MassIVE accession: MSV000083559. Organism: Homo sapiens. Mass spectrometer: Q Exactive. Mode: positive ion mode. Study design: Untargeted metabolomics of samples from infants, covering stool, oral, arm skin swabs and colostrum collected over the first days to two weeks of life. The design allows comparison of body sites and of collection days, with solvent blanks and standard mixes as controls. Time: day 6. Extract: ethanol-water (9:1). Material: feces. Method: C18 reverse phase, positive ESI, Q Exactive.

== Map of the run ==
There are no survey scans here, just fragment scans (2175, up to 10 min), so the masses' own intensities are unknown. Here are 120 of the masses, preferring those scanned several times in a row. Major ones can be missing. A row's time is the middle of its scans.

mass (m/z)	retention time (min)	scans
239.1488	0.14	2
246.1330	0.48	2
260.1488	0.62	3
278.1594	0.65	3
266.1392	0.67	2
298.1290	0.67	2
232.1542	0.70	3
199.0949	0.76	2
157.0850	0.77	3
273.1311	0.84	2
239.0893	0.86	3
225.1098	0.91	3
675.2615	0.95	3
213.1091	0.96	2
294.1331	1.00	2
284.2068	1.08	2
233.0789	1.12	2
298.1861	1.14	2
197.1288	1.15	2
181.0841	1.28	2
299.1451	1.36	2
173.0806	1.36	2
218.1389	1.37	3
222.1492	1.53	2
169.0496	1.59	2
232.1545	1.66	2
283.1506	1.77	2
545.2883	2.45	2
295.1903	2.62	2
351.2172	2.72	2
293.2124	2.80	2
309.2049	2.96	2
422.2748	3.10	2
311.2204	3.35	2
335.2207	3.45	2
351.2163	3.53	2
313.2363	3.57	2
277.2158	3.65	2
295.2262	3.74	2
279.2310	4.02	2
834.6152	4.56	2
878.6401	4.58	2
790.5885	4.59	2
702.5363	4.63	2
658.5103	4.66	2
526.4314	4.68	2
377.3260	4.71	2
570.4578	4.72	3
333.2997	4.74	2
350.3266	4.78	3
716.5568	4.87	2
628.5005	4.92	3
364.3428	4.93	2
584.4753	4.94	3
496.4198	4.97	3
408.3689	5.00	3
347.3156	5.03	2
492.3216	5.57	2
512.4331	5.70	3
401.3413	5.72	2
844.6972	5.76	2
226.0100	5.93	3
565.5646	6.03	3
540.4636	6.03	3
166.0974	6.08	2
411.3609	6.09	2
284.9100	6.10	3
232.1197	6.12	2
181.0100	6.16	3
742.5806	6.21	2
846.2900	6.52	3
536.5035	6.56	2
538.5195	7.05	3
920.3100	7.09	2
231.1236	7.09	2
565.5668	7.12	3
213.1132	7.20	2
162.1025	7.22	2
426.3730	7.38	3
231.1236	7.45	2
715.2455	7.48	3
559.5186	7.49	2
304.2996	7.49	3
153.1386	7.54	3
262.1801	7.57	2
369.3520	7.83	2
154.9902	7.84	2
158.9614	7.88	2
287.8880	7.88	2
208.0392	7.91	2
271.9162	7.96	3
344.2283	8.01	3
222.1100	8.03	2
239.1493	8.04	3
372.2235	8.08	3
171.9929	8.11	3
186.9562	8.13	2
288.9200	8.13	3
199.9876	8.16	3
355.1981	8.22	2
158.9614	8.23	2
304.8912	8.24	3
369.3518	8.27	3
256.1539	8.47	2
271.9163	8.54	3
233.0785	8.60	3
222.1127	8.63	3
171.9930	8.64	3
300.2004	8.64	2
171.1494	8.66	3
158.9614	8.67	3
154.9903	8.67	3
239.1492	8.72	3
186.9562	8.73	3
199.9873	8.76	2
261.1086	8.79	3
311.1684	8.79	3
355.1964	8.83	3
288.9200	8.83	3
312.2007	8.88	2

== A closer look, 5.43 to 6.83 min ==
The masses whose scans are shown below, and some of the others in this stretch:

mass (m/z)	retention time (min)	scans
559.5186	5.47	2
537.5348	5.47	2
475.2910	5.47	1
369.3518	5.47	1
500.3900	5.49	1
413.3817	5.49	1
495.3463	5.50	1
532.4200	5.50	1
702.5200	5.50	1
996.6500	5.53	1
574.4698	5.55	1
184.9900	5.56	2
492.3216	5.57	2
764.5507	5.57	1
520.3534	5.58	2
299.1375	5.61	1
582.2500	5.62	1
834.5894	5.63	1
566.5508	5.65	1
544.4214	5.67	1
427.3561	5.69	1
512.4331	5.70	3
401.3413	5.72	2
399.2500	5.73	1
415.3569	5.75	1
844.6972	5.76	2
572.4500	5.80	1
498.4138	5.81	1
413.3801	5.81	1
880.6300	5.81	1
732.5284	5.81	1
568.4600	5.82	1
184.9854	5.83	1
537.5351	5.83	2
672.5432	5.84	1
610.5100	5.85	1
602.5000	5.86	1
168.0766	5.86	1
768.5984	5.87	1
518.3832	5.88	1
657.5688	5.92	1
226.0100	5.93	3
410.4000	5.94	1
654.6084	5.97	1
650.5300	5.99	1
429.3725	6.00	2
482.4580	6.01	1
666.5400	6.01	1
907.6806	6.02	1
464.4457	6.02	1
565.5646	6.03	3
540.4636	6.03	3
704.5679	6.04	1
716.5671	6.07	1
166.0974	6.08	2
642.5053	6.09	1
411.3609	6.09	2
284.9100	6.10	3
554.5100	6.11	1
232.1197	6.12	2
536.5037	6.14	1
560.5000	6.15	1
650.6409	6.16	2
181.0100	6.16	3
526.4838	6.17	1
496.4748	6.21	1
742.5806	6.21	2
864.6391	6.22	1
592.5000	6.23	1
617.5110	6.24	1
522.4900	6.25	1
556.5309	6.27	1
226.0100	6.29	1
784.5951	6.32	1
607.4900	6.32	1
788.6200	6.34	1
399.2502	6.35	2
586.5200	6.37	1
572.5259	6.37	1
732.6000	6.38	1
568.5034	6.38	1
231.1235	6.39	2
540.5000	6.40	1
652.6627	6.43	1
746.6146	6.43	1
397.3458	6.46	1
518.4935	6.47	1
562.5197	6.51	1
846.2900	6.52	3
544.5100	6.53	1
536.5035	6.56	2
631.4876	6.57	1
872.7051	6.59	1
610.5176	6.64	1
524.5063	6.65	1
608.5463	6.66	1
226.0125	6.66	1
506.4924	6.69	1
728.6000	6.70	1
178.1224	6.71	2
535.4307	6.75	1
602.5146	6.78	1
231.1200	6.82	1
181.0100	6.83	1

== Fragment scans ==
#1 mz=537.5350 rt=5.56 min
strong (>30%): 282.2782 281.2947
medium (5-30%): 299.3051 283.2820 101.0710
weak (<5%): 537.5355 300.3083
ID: Tentatively N-[2-(hexadecanoylamino)ethyl]hexadecanamide, CCCCCCCCCCCCCCCC(=O)NCCNC(=O)CCCCCCCCCCCCCCC or a related isomer (C34H68N2O2, [M+H]+). Likely class: Fatty Acyls.
Peaks:
  537.5355 precursor
  299.3051 C18H39N2O+
  282.2782 C18H36NO+
  281.2947 C18H37N2+
  101.0710 C4H9N2O+

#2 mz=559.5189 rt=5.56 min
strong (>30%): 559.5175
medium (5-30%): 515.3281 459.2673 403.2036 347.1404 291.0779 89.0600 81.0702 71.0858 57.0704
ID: Comes out with scan 1, and the two masses fit one molecule, C34H68N2O2, as [M+H]+ there and [M+Na]+ here. So this ion is probably C34H68N2NaO2+.
Peaks:
  559.5175 precursor
  81.0702 C6H9+
  71.0858 C5H11+
  57.0704 C4H9+

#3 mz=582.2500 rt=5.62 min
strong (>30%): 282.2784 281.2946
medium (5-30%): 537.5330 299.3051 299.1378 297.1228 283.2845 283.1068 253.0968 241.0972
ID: No annotation.

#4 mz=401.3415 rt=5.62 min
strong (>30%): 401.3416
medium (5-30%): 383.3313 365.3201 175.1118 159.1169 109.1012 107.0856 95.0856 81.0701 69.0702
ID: Level 2: 7-Oxocholesterol | C27H44O2 | [M+H]+ | CC(C)CCCC(C)C1CCC2C3C(=O)C=C4CC(O)CCC4(C)C3CCC12C. (Steroids and steroid derivatives).
Peaks:
  401.3416 precursor
  383.3313 C27H43O+ (loss of H2O)
  365.3201 C27H41+ (loss of 2 H2O)
  175.1118 C12H15O+
  159.1169 C12H15+
  109.1012 C8H13+
  107.0856 C8H11+
  95.0856 C7H11+
  81.0701 C6H9+
  69.0702 C5H9+

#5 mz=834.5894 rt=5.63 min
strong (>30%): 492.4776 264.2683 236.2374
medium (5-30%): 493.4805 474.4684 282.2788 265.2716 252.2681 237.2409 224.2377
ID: Ion C44H84NO13+, likely [M+H]+ of C44H83NO13; structure open. Likely class: Sphingolipids.
Peaks:
  492.4776 C32H62NO2+
  474.4684 C32H60NO+
  282.2788 C18H36NO+
  264.2683 C18H34N+
  252.2681 C17H34N+
  236.2374 C16H30N+
  224.2377 C15H30N+

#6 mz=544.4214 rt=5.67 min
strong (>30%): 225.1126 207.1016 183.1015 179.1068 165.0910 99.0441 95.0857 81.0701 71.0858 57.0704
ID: Ion C30H58NO7+, likely [M+NH4]+ of C30H54O7; structure open.
Peaks:
  225.1126 C12H17O4+
  207.1016 C12H15O3+
  183.1015 C10H15O3+
  179.1068 C11H15O2+
  165.0910 C10H13O2+
  99.0441 C5H7O2+
  95.0857 C7H11+
  81.0701 C6H9+
  71.0858 C5H11+
  57.0704 C4H9+

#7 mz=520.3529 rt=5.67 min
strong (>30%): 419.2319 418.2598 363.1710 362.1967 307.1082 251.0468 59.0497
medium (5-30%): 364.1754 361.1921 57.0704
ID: Tentatively bis(2,4-ditert-butylphenyl) ethyl phosphate, CCOP(=O)(Oc1ccc(C(C)(C)C)cc1C(C)(C)C)Oc1ccc(C(C)(C)C)cc1C(C)(C)C (C30H47O4P, [M+NH4]+). This scan alone may not settle the call.
Peaks:
  363.1710 C20H28O4P+
  361.1921 C21H30O3P+
  307.1082 C16H20O4P+
  251.0468 C12H12O4P+
  59.0497 C3H7O+
  57.0704 C4H9+
Ranked candidates for C30H47O4P [M+NH4]+:
  bis(2,4-ditert-butylphenyl) ethyl phosphate, CCOP(=O)(Oc1ccc(C(C)(C)C)cc1C(C)(C)C)Oc1ccc(C(C)(C)C)cc1C(C)(C)C 0.53
  not listed 0.47

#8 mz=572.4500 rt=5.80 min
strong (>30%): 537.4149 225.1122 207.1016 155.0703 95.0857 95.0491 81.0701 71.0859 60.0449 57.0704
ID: Tentative composition C32H62NO7+.
Peaks:
  537.4149 C32H57O6+ (loss of H2O + NH3)
  225.1122 C12H17O4+
  207.1016 C12H15O3+
  155.0703 C8H11O3+
  95.0857 C7H11+
  95.0491 C6H7O+
  81.0701 C6H9+
  71.0859 C5H11+
  57.0704 C4H9+

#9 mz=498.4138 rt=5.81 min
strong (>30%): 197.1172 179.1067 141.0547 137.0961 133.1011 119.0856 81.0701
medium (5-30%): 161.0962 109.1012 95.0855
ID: Tentative composition C29H56NO5+.
Peaks:
  197.1172 C11H17O3+
  179.1067 C11H15O2+
  161.0962 C11H13O+
  141.0547 C7H9O3+
  137.0961 C9H13O+
  133.1011 C10H13+
  119.0856 C9H11+
  109.1012 C8H13+
  95.0855 C7H11+
  81.0701 C6H9+

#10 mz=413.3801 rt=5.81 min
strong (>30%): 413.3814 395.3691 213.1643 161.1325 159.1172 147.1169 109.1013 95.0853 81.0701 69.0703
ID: Precursor loses H2O to 395.3691. Fragments with one fitting formula: 161.1325 C12H17+, 159.1172 C12H15+, 147.1169 C11H15+, 109.1013 C8H13+, 95.0853 C7H11+, 81.0701 C6H9+, 69.0703 C5H9+.

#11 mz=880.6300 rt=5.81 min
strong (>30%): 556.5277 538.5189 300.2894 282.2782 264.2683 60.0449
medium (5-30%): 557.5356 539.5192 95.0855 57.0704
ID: Tentatively the lipid Hex2Cer 34:1;O3 (C46H87NO14, [M+H]+). What was isolated is the M+2 isotope of that ion.

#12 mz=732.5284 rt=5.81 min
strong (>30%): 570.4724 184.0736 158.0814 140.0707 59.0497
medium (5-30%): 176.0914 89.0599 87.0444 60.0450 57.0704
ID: Fragments with one fitting formula: 158.0814 C7H12NO3+, 140.0707 C7H10NO2+, 89.0599 C4H9O2+, 87.0444 C4H7O2+, 60.0450 C2H6NO+, 59.0497 C3H7O+, 57.0704 C4H9+. Commonly read as 89.0599 (polyethylene glycol unit), though other structures fit.

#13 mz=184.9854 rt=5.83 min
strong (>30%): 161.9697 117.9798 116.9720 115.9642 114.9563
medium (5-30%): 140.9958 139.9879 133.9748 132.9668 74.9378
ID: Likely inorganic or metal-containing ion.

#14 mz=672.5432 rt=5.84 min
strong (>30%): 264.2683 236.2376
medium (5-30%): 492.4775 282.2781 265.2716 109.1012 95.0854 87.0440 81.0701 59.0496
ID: hexosylceramide; HexCer 32:1;O2; C38H73NO8; [M+H]+.
Peaks:
  492.4775 C32H62NO2+
  282.2781 C18H36NO+
  264.2683 C18H34N+
  236.2376 C16H30N+
  109.1012 C8H13+
  95.0854 C7H11+
  87.0440 C4H7O2+
  81.0701 C6H9+
  59.0496 C3H7O+

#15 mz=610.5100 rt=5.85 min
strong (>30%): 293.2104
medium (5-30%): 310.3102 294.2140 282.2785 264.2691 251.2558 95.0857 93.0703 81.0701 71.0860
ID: Fragments with one fitting formula: 95.0857 C7H11+, 93.0703 C7H9+, 81.0701 C6H9+, 71.0860 C5H11+.

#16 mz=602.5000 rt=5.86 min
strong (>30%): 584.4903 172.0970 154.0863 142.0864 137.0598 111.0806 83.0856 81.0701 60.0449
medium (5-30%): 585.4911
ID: Tentative composition C34H68NO7+.
Peaks:
  584.4903 C34H66NO6+ (loss of H2O)
  172.0970 C8H14NO3+
  154.0863 C8H12NO2+
  142.0864 C7H12NO2+
  137.0598 C8H9O2+
  111.0806 C7H11O+
  83.0856 C6H11+
  81.0701 C6H9+
  60.0449 C2H6NO+

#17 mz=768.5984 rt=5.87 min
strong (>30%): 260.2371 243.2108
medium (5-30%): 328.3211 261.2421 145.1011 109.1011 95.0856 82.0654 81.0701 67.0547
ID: Tentatively the lipid HexCer 38:3;O3 (C44H81NO9, [M+H]+).
Peaks:
  328.3211 C20H42NO2+
  260.2371 C18H30N+
  243.2108 C18H27+
  145.1011 C11H13+
  109.1011 C8H13+
  95.0856 C7H11+
  82.0654 C5H8N+
  81.0701 C6H9+
  67.0547 C5H7+

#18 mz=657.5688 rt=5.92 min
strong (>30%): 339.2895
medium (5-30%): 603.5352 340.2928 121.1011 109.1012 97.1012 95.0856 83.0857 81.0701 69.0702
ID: Tentative composition C39H77O7+.
Peaks:
  603.5352 C39H71O4+ (loss of 3 H2O)
  339.2895 C21H39O3+
  121.1011 C9H13+
  109.1012 C8H13+
  97.1012 C7H13+
  95.0856 C7H11+
  83.0857 C6H11+
  81.0701 C6H9+
  69.0702 C5H9+

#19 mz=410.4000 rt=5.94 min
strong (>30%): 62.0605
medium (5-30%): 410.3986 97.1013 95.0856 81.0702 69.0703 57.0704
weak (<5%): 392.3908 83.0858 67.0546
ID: NAE 24:1, C26H51NO2, [M+H]+; N-acylethanolamine by its class-specific fragments. Double-bond position and branching are not determined.
Peaks:
  410.3986 precursor
  392.3908 C26H50NO+ (loss of H2O)
  97.1013 C7H13+
  95.0856 C7H11+
  83.0858 C6H11+
  81.0702 C6H9+
  69.0703 C5H9+
  67.0546 C5H7+
  62.0605 C2H8NO+
  57.0704 C4H9+

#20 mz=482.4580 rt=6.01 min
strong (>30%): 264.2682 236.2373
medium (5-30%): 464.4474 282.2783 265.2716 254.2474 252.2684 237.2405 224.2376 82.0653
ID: Level 3: Cer 30:1;O2 | C30H59NO3 | [M+H]+.
Peaks:
  464.4474 C30H58NO2+ (loss of H2O)
  282.2783 C18H36NO+
  264.2682 C18H34N+
  254.2474 C16H32NO+
  252.2684 C17H34N+
  236.2373 C16H30N+
  224.2376 C15H30N+
  82.0653 C5H8N+

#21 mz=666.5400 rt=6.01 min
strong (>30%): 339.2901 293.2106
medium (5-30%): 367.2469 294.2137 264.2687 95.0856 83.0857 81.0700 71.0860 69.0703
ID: Fragments with one fitting formula: 95.0856 C7H11+, 83.0857 C6H11+, 81.0700 C6H9+, 71.0860 C5H11+, 69.0703 C5H9+.

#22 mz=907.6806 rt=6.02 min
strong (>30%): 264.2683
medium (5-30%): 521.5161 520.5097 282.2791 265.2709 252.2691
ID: Ion C48H95N2O13+, likely [M+NH4]+ of C48H91NO13; structure open. Likely class: Sphingolipids.
Peaks:
  520.5097 C34H66NO2+
  282.2791 C18H36NO+
  264.2683 C18H34N+
  252.2691 C17H34N+

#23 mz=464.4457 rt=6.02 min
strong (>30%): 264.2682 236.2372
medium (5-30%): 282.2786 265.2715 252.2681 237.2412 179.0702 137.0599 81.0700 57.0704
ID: Elutes with scan 20, and together they fit one molecule, C30H59NO3, as [M+H]+ there and [M+H-H2O]+ here. Fragments are those of a ceramide. Mass fits Cer 30:1;O2, C30H59NO3, as [M+H-H2O]+. Only the total of carbons and double bonds is known.
Peaks:
  282.2786 C18H36NO+
  264.2682 C18H34N+
  252.2681 C17H34N+
  236.2372 C16H30N+
  137.0599 C8H9O2+
  81.0700 C6H9+
  57.0704 C4H9+

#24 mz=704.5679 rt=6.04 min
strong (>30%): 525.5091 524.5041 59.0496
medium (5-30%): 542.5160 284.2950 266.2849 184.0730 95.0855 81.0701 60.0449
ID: [M+H]+ of HexCer 33:0;O3, C39H77NO9.
Peaks:
  542.5160 C33H68NO4+
  524.5041 C33H66NO3+
  284.2950 C18H38NO+
  266.2849 C18H36N+
  95.0855 C7H11+
  81.0701 C6H9+
  60.0449 C2H6NO+
  59.0496 C3H7O+

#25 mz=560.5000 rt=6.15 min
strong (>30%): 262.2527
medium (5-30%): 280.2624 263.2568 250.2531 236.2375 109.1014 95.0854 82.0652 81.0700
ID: Ion C36H66NO3+, likely [M+H]+ of C36H65NO3; structure open. Likely class: Sphingolipids.
Peaks:
  280.2624 C18H34NO+
  262.2527 C18H32N+
  250.2531 C17H32N+
  236.2375 C16H30N+
  109.1014 C8H13+
  95.0854 C7H11+
  82.0652 C5H8N+
  81.0700 C6H9+

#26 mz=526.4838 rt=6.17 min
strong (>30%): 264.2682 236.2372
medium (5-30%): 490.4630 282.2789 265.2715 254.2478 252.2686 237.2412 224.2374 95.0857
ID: Ion formula C32H64NO4+; adduct and structure open.
Peaks:
  490.4630 C32H60NO2+ (loss of 2 H2O)
  282.2789 C18H36NO+
  264.2682 C18H34N+
  254.2478 C16H32NO+
  252.2686 C17H34N+
  236.2372 C16H30N+
  224.2374 C15H30N+
  95.0857 C7H11+

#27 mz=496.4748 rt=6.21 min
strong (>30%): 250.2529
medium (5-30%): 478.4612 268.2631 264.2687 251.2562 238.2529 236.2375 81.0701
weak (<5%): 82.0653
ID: Ion C31H62NO3+, likely [M+H]+ of C31H61NO3; structure open. Likely class: Sphingolipids.
Peaks:
  478.4612 C31H60NO2+ (loss of H2O)
  268.2631 C17H34NO+
  264.2687 C18H34N+
  250.2529 C17H32N+
  238.2529 C16H32N+
  236.2375 C16H30N+
  82.0653 C5H8N+
  81.0701 C6H9+

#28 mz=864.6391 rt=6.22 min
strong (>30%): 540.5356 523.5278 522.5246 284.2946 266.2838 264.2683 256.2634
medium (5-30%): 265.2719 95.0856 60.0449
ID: Tentatively the lipid Hex2Cer 34:0;O2 (C46H89NO13, [M+H]+).
Peaks:
  540.5356 C34H70NO3+
  522.5246 C34H68NO2+
  284.2946 C18H38NO+
  266.2838 C18H36N+
  264.2683 C18H34N+
  256.2634 C16H34NO+
  95.0856 C7H11+
  60.0449 C2H6NO+

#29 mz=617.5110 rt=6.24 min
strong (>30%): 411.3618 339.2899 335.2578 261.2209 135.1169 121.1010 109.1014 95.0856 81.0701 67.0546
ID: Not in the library, but it fragments like DG 36:6 offset by +4.0313 = +H4. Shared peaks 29, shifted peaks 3. Formula C39H68O5, [M+H]+. The formula is firmer than the structure.
Peaks:
  339.2899 C21H39O3+
  335.2578 C21H35O3+
  261.2209 C18H29O+
  135.1169 C10H15+
  121.1010 C9H13+
  109.1014 C8H13+
  95.0856 C7H11+
  81.0701 C6H9+
  67.0546 C5H7+

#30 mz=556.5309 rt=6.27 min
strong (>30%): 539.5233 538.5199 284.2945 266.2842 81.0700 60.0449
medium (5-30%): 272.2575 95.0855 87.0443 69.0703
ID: Ion formula C34H70NO4+; adduct and structure open. Likely class: Sphingolipids.
Peaks:
  538.5199 C34H68NO3+ (loss of H2O)
  284.2945 C18H38NO+
  272.2575 C16H34NO2+
  266.2842 C18H36N+
  95.0855 C7H11+
  87.0443 C4H7O2+
  81.0700 C6H9+
  69.0703 C5H9+
  60.0449 C2H6NO+

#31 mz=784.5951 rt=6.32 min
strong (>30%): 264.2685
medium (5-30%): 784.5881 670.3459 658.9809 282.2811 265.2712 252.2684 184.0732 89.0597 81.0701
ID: Likely the lipid HexCer 36:0;O4 (C42H83NO10, [M+Na]+). Another ion of the same compound would help confirm this.
Peaks:
  784.5881 precursor
  264.2685 C18H34N+
  252.2684 C17H34N+
  81.0701 C6H9+

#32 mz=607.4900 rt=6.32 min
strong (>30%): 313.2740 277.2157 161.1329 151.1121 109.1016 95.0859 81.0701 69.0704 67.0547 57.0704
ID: Tentative composition C37H67O6+.
Peaks:
  313.2740 C19H37O3+
  277.2157 C18H29O2+
  161.1329 C12H17+
  151.1121 C10H15O+
  109.1016 C8H13+
  95.0859 C7H11+
  81.0701 C6H9+
  69.0704 C5H9+
  67.0547 C5H7+
  57.0704 C4H9+

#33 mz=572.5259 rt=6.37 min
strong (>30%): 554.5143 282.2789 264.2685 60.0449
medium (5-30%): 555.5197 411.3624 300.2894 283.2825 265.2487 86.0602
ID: Ion formula C34H70NO5+; adduct and structure open. Likely class: Sphingolipids.
Peaks:
  554.5143 C34H68NO4+ (loss of H2O)
  300.2894 C18H38NO2+
  282.2789 C18H36NO+
  264.2685 C18H34N+
  86.0602 C4H8NO+
  60.0449 C2H6NO+

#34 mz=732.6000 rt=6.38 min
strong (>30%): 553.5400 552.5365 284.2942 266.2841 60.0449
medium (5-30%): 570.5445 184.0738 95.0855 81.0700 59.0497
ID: [M+H]+ of HexCer 35:0;O3, C41H81NO9.
Peaks:
  570.5445 C35H72NO4+
  552.5365 C35H70NO3+
  284.2942 C18H38NO+
  266.2841 C18H36N+
  95.0855 C7H11+
  81.0700 C6H9+
  60.0449 C2H6NO+
  59.0497 C3H7O+

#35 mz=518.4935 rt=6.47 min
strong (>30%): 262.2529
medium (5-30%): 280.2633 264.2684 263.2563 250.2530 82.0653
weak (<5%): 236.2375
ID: Ion formula C34H64NO2+; adduct and structure open. Likely class: Sphingolipids.
Peaks:
  280.2633 C18H34NO+
  264.2684 C18H34N+
  262.2529 C18H32N+
  250.2530 C17H32N+
  236.2375 C16H30N+
  82.0653 C5H8N+

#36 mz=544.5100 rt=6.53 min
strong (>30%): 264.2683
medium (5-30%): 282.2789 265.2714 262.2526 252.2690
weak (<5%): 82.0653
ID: Fragments are those of a ceramide. Mass fits Cer 18:1;O2/18:2, C36H67NO3, as [M+H-H2O]+.
Peaks:
  282.2789 C18H36NO+
  264.2683 C18H34N+
  262.2526 C18H32N+
  252.2690 C17H34N+
  82.0653 C5H8N+

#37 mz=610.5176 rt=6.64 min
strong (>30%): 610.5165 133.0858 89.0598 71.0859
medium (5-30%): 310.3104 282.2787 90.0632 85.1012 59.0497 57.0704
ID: [M+Na]+ of Cer 38:4;O2, C38H69NO3. Another ion of the same compound would help confirm this.
Peaks:
  610.5165 precursor
  310.3104 C20H40NO+
  282.2787 C18H36NO+
  85.1012 C6H13+
  71.0859 C5H11+
  59.0497 C3H7O+
  57.0704 C4H9+

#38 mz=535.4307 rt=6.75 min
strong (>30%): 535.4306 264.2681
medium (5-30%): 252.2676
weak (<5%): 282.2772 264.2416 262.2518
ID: Candidate ion formulas, none certain: C28H59N2O7+ 0.19.

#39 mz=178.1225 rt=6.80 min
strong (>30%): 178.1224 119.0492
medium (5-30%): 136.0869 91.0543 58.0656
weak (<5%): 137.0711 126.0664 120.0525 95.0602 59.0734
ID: Ion formula C11H16NO+; adduct and structure open.
Peaks:
  178.1224 precursor
  119.0492 C8H7O+ (loss of C3H9N)
  91.0543 C7H7+ (loss of C4H9NO)
  58.0656 C3H8N+
Ranked candidates for C11H16NO [M]+:
  (2-formylphenyl)methyl-trimethylazanium, C[N+](C)(C)Cc1ccccc1C=O 0.08
  (3-formylphenyl)methyl-trimethylazanium, C[N+](C)(C)Cc1cccc(C=O)c1 0.05
  not listed 0.87

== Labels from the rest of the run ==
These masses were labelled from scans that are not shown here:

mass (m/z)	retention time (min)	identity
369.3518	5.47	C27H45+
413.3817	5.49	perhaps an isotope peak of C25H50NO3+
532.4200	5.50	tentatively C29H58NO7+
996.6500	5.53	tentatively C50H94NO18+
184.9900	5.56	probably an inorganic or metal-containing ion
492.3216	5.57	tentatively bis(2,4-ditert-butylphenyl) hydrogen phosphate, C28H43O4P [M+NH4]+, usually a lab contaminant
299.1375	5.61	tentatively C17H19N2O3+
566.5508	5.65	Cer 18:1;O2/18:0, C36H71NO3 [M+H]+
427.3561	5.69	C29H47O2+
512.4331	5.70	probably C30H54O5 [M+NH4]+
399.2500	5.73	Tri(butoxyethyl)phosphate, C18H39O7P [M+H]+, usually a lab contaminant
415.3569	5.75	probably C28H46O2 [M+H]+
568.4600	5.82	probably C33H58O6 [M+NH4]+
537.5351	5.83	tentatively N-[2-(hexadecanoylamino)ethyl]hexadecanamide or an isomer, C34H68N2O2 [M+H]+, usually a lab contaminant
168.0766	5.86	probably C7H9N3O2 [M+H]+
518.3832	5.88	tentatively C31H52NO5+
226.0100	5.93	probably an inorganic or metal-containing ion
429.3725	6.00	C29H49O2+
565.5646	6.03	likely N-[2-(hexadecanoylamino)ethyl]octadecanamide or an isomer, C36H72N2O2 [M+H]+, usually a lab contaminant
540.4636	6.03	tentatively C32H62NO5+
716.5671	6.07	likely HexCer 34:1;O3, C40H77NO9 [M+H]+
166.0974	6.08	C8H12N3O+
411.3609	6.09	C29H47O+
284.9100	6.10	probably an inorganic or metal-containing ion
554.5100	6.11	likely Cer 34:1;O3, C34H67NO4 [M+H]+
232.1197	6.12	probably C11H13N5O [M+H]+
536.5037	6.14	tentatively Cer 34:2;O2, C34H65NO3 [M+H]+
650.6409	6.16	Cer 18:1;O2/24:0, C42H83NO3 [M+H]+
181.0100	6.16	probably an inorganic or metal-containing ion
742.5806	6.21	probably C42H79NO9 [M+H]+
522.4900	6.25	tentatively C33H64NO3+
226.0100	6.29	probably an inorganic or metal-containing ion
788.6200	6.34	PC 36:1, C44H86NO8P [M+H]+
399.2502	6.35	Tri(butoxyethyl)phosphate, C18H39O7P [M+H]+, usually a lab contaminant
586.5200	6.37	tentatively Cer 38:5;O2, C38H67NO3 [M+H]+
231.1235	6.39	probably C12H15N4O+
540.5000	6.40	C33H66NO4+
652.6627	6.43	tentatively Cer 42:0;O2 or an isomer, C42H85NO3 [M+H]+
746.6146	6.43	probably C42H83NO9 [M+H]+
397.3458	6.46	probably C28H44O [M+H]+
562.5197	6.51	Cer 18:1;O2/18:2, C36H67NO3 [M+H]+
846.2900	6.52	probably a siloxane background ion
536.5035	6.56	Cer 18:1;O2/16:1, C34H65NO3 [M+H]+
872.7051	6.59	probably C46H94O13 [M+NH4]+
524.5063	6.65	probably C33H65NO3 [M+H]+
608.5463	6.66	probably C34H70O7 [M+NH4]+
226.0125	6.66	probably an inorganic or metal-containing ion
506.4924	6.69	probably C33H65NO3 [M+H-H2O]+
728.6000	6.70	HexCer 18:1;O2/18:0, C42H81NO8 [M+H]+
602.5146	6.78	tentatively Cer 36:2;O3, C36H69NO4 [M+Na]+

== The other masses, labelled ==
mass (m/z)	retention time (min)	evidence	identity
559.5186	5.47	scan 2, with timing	probably [M+Na]+ of the molecule that gives 537.5348 (tentatively N-[2-(hexadecanoylamino)ethyl]hexadecanamide or an isomer), usually a lab contaminant
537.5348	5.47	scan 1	tentatively N-[2-(hexadecanoylamino)ethyl]hexadecanamide or an isomer, C34H68N2O2 [M+H]+, usually a lab contaminant
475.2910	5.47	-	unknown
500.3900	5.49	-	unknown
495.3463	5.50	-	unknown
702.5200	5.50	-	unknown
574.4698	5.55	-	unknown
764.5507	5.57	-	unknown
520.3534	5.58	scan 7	tentatively bis(2,4-ditert-butylphenyl) ethyl phosphate, C30H47O4P [M+NH4]+, usually a lab contaminant
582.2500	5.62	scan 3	unknown
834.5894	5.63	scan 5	probably C44H83NO13 [M+H]+
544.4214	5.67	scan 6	probably C30H54O7 [M+NH4]+
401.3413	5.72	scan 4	putatively 7-Oxocholesterol, C27H44O2 [M+H]+
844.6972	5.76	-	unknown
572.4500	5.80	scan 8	tentatively C32H62NO7+
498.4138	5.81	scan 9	tentatively C29H56NO5+
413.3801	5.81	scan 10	unknown
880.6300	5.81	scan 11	perhaps an isotope peak of C46H88NO14+
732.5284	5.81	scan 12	unknown
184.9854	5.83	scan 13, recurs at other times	probably an inorganic or metal-containing ion (perhaps background, or a peak's tail)
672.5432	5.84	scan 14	HexCer 32:1;O2, C38H73NO8 [M+H]+
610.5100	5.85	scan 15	unknown
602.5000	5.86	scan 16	tentatively C34H68NO7+
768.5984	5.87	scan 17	tentatively HexCer 38:3;O3, C44H81NO9 [M+H]+
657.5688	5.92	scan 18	tentatively C39H77O7+
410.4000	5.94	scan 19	NAE 24:1, C26H51NO2 [M+H]+
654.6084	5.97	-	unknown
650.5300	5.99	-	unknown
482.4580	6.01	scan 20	Cer 30:1;O2, C30H59NO3 [M+H]+
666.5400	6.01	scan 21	unknown
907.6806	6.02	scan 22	probably C48H91NO13 [M+NH4]+
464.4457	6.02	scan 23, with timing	probably [M+H-H2O]+ of the molecule that gives 482.4580 (Cer 30:1;O2)
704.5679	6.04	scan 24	HexCer 33:0;O3, C39H77NO9 [M+H]+
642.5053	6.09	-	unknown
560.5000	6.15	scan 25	probably C36H65NO3 [M+H]+
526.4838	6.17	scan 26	C32H64NO4+
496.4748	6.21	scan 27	probably C31H61NO3 [M+H]+
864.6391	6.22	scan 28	tentatively Hex2Cer 34:0;O2, C46H89NO13 [M+H]+
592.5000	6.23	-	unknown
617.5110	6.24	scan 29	probably C39H68O5 [M+H]+
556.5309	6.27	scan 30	C34H70NO4+
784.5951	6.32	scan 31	likely HexCer 36:0;O4, C42H83NO10 [M+Na]+
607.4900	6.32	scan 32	tentatively C37H67O6+
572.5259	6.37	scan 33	C34H70NO5+
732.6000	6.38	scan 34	HexCer 35:0;O3, C41H81NO9 [M+H]+
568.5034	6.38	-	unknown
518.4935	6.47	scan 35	C34H64NO2+
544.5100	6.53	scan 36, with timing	probably [M+H-H2O]+ of the molecule that gives 562.5197 (Cer 18:1;O2/18:2)
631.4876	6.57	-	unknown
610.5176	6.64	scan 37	likely Cer 38:4;O2, C38H69NO3 [M+Na]+
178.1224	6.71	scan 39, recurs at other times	C11H16NO+ (perhaps background, or a peak's tail)
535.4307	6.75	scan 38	unknown
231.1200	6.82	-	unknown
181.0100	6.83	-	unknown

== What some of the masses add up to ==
- At 5.47 min, 2 masses probably come from one molecule, tentatively N-[2-(hexadecanoylamino)ethyl]hexadecanamide or an isomer (C34H68N2O2), usually a lab contaminant: 537.5348 [M+H]+ and 559.5186 [M+Na]+.
- At 6.01 min, 2 masses probably come from one molecule, Cer 30:1;O2 (C30H59NO3): 482.4580 [M+H]+ and 464.4457 [M+H-H2O]+.
- At 6.51 min, 2 masses probably come from one molecule, Cer 18:1;O2/18:2 (C36H67NO3): 562.5197 [M+H]+ and 544.5100 [M+H-H2O]+.